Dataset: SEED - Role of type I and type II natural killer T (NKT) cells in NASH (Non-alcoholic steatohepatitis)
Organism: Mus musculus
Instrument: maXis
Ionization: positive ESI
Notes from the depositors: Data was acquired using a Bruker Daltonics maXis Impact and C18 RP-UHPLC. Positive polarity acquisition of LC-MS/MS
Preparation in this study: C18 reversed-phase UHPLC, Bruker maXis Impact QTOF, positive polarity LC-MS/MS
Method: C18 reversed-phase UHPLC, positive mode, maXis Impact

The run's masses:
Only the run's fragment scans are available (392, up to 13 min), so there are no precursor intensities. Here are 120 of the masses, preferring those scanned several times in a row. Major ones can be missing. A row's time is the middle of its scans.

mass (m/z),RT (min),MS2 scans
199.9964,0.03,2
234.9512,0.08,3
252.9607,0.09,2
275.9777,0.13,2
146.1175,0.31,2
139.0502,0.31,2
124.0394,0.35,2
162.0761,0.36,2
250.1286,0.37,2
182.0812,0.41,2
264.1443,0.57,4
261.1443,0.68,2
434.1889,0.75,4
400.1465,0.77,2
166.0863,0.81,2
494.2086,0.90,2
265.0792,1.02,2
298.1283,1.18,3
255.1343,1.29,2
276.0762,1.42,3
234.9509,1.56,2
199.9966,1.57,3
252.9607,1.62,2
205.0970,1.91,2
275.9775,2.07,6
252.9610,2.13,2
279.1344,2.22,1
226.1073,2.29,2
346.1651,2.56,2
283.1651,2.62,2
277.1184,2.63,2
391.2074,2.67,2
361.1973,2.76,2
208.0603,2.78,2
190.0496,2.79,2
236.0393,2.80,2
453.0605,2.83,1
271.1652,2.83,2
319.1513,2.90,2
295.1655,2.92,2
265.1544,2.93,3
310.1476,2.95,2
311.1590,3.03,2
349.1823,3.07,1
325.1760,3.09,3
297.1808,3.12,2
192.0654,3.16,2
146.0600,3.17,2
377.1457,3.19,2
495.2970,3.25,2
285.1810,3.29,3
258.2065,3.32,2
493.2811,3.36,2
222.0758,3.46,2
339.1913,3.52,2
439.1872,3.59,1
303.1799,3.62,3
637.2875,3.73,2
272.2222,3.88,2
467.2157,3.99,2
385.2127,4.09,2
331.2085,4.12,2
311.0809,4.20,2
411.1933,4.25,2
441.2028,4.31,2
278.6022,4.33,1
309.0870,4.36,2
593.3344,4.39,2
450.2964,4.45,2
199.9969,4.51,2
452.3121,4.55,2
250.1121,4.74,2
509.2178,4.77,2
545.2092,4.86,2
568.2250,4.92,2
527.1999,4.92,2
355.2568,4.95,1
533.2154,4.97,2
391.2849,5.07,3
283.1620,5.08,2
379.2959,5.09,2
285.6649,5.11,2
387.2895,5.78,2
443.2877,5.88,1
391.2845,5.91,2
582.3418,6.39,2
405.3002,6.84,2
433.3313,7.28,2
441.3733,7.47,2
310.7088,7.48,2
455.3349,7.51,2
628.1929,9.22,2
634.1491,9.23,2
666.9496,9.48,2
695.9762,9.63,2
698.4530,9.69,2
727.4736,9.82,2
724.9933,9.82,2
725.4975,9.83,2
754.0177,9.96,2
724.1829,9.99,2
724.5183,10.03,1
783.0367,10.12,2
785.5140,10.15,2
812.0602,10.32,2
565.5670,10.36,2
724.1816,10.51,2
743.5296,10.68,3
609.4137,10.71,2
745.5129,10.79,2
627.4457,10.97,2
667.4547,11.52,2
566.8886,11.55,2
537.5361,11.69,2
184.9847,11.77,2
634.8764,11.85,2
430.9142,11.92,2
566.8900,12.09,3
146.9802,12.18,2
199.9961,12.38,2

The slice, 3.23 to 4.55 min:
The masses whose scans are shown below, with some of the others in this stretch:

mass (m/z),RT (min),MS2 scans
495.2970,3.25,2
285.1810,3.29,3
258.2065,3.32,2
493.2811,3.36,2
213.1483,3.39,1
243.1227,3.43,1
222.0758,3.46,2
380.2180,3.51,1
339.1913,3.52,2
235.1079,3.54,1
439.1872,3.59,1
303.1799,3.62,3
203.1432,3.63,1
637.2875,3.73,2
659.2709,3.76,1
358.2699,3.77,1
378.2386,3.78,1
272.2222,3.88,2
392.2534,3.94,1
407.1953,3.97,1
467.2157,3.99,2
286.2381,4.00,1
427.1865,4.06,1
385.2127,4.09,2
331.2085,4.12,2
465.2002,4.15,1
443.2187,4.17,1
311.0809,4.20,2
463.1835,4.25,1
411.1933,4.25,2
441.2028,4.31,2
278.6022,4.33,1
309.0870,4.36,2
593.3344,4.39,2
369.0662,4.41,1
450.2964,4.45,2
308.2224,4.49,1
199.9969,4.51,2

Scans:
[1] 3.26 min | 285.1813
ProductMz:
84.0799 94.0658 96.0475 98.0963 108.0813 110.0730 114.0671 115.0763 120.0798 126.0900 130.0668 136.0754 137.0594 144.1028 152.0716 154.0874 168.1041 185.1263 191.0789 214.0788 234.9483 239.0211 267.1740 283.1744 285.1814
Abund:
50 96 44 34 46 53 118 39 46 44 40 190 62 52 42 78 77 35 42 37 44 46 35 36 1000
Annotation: Tentative composition C14H25N2O4+. Another ion of the same compound would help confirm this.
Assigned peaks:
  152.0716 C8H10NO2+
  144.1028 C7H14NO2+
  137.0594 C8H9O2+
  136.0754 C8H10NO+
  115.0763 C6H11O2+
  108.0813 C7H10N+
  98.0963 C6H12N+
  94.0658 C6H8N+
  84.0799 C5H10N+

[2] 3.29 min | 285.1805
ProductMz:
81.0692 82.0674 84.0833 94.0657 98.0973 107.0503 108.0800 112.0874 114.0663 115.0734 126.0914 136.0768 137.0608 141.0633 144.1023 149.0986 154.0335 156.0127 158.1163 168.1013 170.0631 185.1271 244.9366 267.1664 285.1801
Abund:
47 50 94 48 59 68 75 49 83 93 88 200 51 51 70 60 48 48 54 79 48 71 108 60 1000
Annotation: Fragments with one fitting formula: 144.1023 C7H14NO2+, 126.0914 C7H12NO+, 112.0874 C5H10N3+, 94.0657 C6H8N+.

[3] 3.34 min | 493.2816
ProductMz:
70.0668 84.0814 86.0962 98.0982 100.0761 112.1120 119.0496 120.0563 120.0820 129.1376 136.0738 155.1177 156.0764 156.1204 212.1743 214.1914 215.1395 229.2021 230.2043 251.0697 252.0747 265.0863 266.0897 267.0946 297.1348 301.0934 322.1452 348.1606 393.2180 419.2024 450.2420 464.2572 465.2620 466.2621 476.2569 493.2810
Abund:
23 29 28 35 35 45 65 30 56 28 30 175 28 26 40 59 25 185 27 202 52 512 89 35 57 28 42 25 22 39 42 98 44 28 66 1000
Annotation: Tentatively O=C1C2c3cc(ccc3OC2c2ccc(O)cc2)C2CC(O)=NCCCN1CCCCNCCCN2 or a related isomer (C28H36N4O4, [M+H]+).
Possible structures for C28H36N4O4 [M+H]+ (probability):
  O=C1C2c3cc(ccc3OC2c2ccc(O)cc2)C2CC(O)=NCCCN1CCCCNCCCN2: 0.35
  O=C1CC2NCCCNCCCCN(CCCN1)C(=O)C=Cc1ccc(O)c(c1)Oc1ccc2cc1: 0.12
  O=C1CC2NCCCNCCCCN(CCCN1)C(=O)C1c3c(cccc32)OC1c1ccc(O)cc1: 0.11
  O=C1CC2NCCCCNCCCN(CCCN1)C(=O)C1c3cc2ccc3OC1c1ccc(O)cc1: 0.06
  not listed: 0.36
Assigned peaks:
  493.2810 C28H37N4O4+ precursor
  393.2180 C24H29N2O3+
  348.1606 C22H22NO3+
  301.0934 C14H13N4O4+
  297.1348 C16H17N4O2+
  265.0863 C17H13O3+
  251.0697 C16H11O3+
  229.2021 C11H25N4O+
  215.1395 C10H19N2O3+
  214.1914 C11H24N3O+
  156.0764 C6H10N3O2+
  155.1177 C8H15N2O+
  120.0563 C6H6N3+
  119.0496 C8H7O+
  112.1120 C7H14N+
  100.0761 C5H10NO+
  86.0962 C5H12N+
  84.0814 C5H10N+

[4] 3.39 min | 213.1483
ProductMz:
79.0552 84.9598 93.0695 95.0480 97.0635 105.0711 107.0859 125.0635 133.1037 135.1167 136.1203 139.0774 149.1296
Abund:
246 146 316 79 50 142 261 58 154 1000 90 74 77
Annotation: Fragments with one fitting formula: 135.1167 C10H15+, 107.0859 C8H11+, 93.0695 C7H9+. Tentative formulas, best first: C12H21O3+ 0.50.

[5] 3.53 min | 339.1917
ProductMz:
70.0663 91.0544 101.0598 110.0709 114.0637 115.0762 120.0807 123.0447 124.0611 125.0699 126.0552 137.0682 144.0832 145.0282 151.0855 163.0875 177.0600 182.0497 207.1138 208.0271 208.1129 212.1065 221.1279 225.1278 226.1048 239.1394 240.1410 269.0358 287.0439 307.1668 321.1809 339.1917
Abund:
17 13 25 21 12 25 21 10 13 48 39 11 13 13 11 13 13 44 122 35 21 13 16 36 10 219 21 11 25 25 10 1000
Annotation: Tentative composition C17H27N2O5+.
Assigned peaks:
  339.1917 C17H27N2O5+ precursor
  321.1809 C17H25N2O4+ loss of H2O
  239.1394 C12H19N2O3+
  225.1278 C16H17O+
  221.1279 C12H17N2O2+
  212.1065 C14H14NO+
  208.1129 C15H14N+
  207.1138 C11H15N2O2+
  163.0875 C9H11N2O+
  145.0282 C9H5O2+
  126.0552 C6H8NO2+
  124.0611 C3H10NO4+
  123.0447 C7H7O2+
  120.0807 C8H10N+
  115.0762 C6H11O2+
  101.0598 C5H9O2+
  91.0544 C7H7+

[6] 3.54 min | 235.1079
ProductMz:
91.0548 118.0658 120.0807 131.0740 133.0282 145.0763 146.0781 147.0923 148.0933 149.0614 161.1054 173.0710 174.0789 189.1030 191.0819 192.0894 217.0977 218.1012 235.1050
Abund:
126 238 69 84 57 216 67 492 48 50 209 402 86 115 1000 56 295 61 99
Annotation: Tentatively 4-(2-hydroxyethyl)-6,7-dimethyl-1H-quinoxaline-2,3-dione, Cc1cc2[nH]c(=O)c(=O)n(CCO)c2cc1C (C12H14N2O3, [M+H]+).
Possible structures for C12H14N2O3 [M+H]+ (probability):
  4-(2-hydroxyethyl)-6,7-dimethyl-1H-quinoxaline-2,3-dione, Cc1cc2[nH]c(=O)c(=O)n(CCO)c2cc1C: 0.58
  not listed: 0.42
Assigned peaks:
  217.0977 C12H13N2O2+ loss of H2O
  191.0819 C10H11N2O2+ loss of C2H4O
  189.1030 C11H13N2O+ loss of CH2O2
  173.0710 C10H9N2O+ loss of C2H6O2
  147.0923 C9H11N2+ loss of C3H4O3
  145.0763 C9H9N2+ loss of C3H6O3
  133.0282 C8H5O2+
  120.0807 C8H10N+
  118.0658 C8H8N+
  91.0548 C7H7+

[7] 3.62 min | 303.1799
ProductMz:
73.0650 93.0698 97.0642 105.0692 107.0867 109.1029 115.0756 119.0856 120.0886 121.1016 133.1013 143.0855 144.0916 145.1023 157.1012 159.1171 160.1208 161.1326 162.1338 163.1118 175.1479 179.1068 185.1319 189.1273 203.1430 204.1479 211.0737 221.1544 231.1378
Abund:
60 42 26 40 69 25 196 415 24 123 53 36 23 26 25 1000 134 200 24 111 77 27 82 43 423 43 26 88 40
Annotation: Ion C15H27O6+, likely [M+H]+ of C15H26O6; structure open.
Assigned peaks:
  221.1544 C14H21O2+
  203.1430 C14H19O+
  189.1273 C13H17O+
  185.1319 C14H17+
  175.1479 C13H19+
  163.1118 C11H15O+
  161.1326 C12H17+
  159.1171 C12H15+
  133.1013 C10H13+
  121.1016 C9H13+
  119.0856 C9H11+
  115.0756 C6H11O2+
  93.0698 C7H9+
  73.0650 C4H9O+

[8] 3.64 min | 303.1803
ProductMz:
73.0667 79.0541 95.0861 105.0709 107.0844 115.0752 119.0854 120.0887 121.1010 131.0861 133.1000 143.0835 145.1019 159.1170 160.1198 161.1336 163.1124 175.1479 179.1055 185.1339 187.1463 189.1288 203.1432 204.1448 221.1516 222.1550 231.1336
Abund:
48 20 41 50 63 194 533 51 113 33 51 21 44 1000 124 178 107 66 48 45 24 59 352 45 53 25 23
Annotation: Ion C15H27O6+, likely [M+H]+ of C15H26O6; structure open.
Assigned peaks:
  203.1432 C14H19O+
  175.1479 C13H19+
  163.1124 C11H15O+
  161.1336 C12H17+
  159.1170 C12H15+
  145.1019 C11H13+
  121.1010 C9H13+
  119.0854 C9H11+
  115.0752 C6H11O2+
  105.0709 C8H9+
  95.0861 C7H11+

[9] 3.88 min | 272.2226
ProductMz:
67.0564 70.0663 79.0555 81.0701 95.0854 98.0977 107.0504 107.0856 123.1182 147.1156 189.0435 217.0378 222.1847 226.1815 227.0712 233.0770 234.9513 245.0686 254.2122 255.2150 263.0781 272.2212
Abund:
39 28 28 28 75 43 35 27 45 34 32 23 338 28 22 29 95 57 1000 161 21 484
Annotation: Tentatively COC(=O)CCCCCCCC1CCC(O)C(C)N1 (C15H29NO3, [M+H]+).
Possible structures for C15H29NO3 [M+H]+ (probability):
  COC(=O)CCCCCCCC1CCC(O)C(C)N1: 0.52
  not listed: 0.48
Assigned peaks:
  272.2212 C15H30NO3+ precursor
  254.2122 C15H28NO2+ loss of H2O
  222.1847 C14H24NO+
  95.0854 C7H11+

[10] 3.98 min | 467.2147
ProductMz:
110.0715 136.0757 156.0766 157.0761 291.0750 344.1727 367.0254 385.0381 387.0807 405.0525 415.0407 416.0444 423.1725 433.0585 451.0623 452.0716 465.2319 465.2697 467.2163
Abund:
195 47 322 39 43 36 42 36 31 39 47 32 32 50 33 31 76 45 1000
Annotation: Tentative composition C24H32N2NaO6+. Another ion of the same compound would help confirm this.

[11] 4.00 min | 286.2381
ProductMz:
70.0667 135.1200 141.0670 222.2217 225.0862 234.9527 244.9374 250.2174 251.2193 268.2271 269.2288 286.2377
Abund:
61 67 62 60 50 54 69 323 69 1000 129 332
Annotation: Precursor loses H2O to 268.2271, 2 H2O to 250.2174. Tentative formulas, best first: C16H32NO3+ 0.95. If right, neutral C16H31NO3, [M+H]+. Assuming C16H32NO3+: assigned product ions: 268.2271 C16H30NO2+, 250.2174 C16H28NO+, 222.2217 C15H28N+.

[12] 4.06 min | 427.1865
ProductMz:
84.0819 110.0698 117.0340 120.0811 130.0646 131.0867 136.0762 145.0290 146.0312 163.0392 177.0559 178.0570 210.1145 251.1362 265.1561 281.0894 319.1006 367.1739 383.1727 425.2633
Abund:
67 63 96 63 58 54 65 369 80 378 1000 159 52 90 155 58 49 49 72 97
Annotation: Ion C23H27N2O6+, likely [M+H]+ of C23H26N2O6; structure open.

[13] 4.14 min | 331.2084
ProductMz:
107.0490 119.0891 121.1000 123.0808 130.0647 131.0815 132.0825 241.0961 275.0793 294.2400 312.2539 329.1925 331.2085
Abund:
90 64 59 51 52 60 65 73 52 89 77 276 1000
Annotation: Fragments with one fitting formula: 131.0815 C5H11N2O2+, 123.0808 C8H11O+, 107.0490 C7H7O+.

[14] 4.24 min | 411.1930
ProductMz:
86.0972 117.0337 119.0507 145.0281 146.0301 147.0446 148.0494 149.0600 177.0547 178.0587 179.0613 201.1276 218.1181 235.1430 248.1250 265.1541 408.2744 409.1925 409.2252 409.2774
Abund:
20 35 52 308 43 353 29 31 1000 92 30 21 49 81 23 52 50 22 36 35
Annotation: [M+H]+ of C23H26N2O5, probably COc1cc(C=CC(=O)NCCCCNC(=O)C=Cc2ccc(O)cc2)ccc1O.
Possible structures for C23H26N2O5 [M+H]+ (probability):
  COc1cc(C=CC(=O)NCCCCNC(=O)C=Cc2ccc(O)cc2)ccc1O: 0.71
  Coumaroyl feruloylputrescine, COc1cc(C=CC(=O)N(CCCCN)C(=O)C=Cc2ccc(O)cc2)ccc1O: 0.04
  not listed: 0.25
Assigned peaks:
  265.1541 C14H21N2O3+
  218.1181 C13H16NO2+ from *CCCCNC(=O)C=Cc1ccc(O)cc1
  177.0547 C10H9O3+ feruloyl acylium
  147.0446 C9H7O2+ coumaroyl acylium
  145.0281 C9H5O2+

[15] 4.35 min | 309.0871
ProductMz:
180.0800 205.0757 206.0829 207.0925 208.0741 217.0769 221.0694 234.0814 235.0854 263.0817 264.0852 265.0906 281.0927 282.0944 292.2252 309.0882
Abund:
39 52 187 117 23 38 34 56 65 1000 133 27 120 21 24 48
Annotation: [M+H]+ of C17H12N2O4, probably Flazin, O=C(O)c1cc2c([nH]c3ccccc32)c(-c2ccc(CO)o2)n1.
Possible structures for C17H12N2O4 [M+H]+ (probability):
  Flazin, O=C(O)c1cc2c([nH]c3ccccc32)c(-c2ccc(CO)o2)n1: 0.81
  not listed: 0.19
Assigned peaks:
  309.0882 C17H13N2O4+ precursor
  281.0927 C16H13N2O3+ loss of CO
  263.0817 C16H11N2O2+ loss of CH2O2
  207.0925 C14H11N2+
  205.0757 C14H9N2+

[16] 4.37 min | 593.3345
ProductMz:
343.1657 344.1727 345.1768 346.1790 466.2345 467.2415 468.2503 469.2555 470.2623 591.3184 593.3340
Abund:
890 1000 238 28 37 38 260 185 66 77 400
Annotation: Ion C33H45N4O6+, likely [M+H]+ of C33H44N4O6; structure open.
Possible structures for C33H44N4O6 [M+H]+ (probability):
  CCC1=C(C)C(=O)NC1CC1=NC(=Cc2[nH]c(CC3NC(=O)C(CC)C3C)c(C)c2CCC(=O)O)C(CCC(=O)O)=C1C (in silico): 0.12
  CCC=C(C)C(Cc1[nH]c(C=C2N=C(CC3NC(=O)C(C)=C3CC)C(C)=C2CCC(=O)O)c(CCC(=O)O)c1C)NC=O: 0.04
  not listed: 0.84
Assigned peaks:
  593.3340 C33H45N4O6+ precursor
  468.2503 C26H34N3O5+
  344.1727 C19H24N2O4+•
  343.1657 C19H23N2O4+

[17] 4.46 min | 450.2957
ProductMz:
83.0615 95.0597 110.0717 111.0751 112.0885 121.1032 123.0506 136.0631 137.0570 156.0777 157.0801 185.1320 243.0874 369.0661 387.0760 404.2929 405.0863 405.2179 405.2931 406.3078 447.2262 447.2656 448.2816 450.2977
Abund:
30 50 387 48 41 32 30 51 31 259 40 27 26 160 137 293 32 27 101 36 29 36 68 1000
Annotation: Ion C24H40N3O5+, likely [M+H]+ of C24H39N3O5; structure open.

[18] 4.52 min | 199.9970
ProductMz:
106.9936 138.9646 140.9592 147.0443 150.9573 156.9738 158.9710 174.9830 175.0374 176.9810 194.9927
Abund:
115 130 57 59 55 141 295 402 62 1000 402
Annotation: Reads as inorganic or metal-containing ion.

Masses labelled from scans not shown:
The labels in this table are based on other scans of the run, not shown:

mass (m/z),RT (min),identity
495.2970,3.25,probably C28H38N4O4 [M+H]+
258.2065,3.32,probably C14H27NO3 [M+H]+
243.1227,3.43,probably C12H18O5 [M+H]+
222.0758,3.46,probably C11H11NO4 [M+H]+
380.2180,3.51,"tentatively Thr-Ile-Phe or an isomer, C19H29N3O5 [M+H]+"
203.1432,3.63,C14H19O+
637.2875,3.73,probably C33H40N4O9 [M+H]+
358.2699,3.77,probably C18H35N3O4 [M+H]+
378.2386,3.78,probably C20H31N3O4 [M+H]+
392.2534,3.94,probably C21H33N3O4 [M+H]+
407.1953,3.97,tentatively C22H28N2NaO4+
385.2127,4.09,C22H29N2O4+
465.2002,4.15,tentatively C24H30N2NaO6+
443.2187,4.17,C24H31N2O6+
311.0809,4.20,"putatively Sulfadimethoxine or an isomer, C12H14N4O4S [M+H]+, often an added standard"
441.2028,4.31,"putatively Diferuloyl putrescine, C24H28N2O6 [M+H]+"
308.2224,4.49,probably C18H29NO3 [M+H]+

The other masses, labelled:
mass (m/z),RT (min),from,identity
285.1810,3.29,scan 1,tentatively C14H25N2O4+
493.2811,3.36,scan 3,"tentatively O=C1C2c3cc(ccc3OC2c2ccc(O)cc2)C2CC(O)=NCCCN1CCCCNCCCN2 or an isomer, C28H36N4O4 [M+H]+"
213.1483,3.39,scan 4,no label
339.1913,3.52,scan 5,tentatively C17H27N2O5+
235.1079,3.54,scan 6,"tentatively 4-(2-hydroxyethyl)-6,7-dimethyl-1H-quinoxaline-2,3-dione, C12H14N2O3 [M+H]+"
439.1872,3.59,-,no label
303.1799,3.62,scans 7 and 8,probably C15H26O6 [M+H]+
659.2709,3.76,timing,probably [M+Na]+ of the molecule that gives 637.2875 (C33H40N4O9)
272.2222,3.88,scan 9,"tentatively COC(=O)CCCCCCCC1CCC(O)C(C)N1, C15H29NO3 [M+H]+"
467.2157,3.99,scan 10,tentatively C24H32N2NaO6+
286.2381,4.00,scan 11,no label
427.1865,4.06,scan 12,probably C23H26N2O6 [M+H]+
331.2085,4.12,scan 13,no label
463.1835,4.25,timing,probably [M+Na]+ of the molecule that gives 441.2028 (putatively Diferuloyl putrescine)
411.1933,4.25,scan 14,"likely COc1cc(C=CC(=O)NCCCCNC(=O)C=Cc2ccc(O)cc2)ccc1O, C23H26N2O5 [M+H]+"
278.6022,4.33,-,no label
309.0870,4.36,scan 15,"likely Flazin, C17H12N2O4 [M+H]+"
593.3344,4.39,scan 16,probably C33H44N4O6 [M+H]+
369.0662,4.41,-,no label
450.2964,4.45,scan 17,probably C24H39N3O5 [M+H]+
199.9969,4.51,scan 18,probably an inorganic or metal-containing ion

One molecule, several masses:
- At 3.73 min, 2 masses probably come from one molecule, C33H40N4O9: 637.2875 [M+H]+ and 659.2709 [M+Na]+.
- At 4.31 min, 2 masses probably come from one molecule, putatively Diferuloyl putrescine (C24H28N2O6): 441.2028 [M+H]+ and 463.1835 [M+Na]+.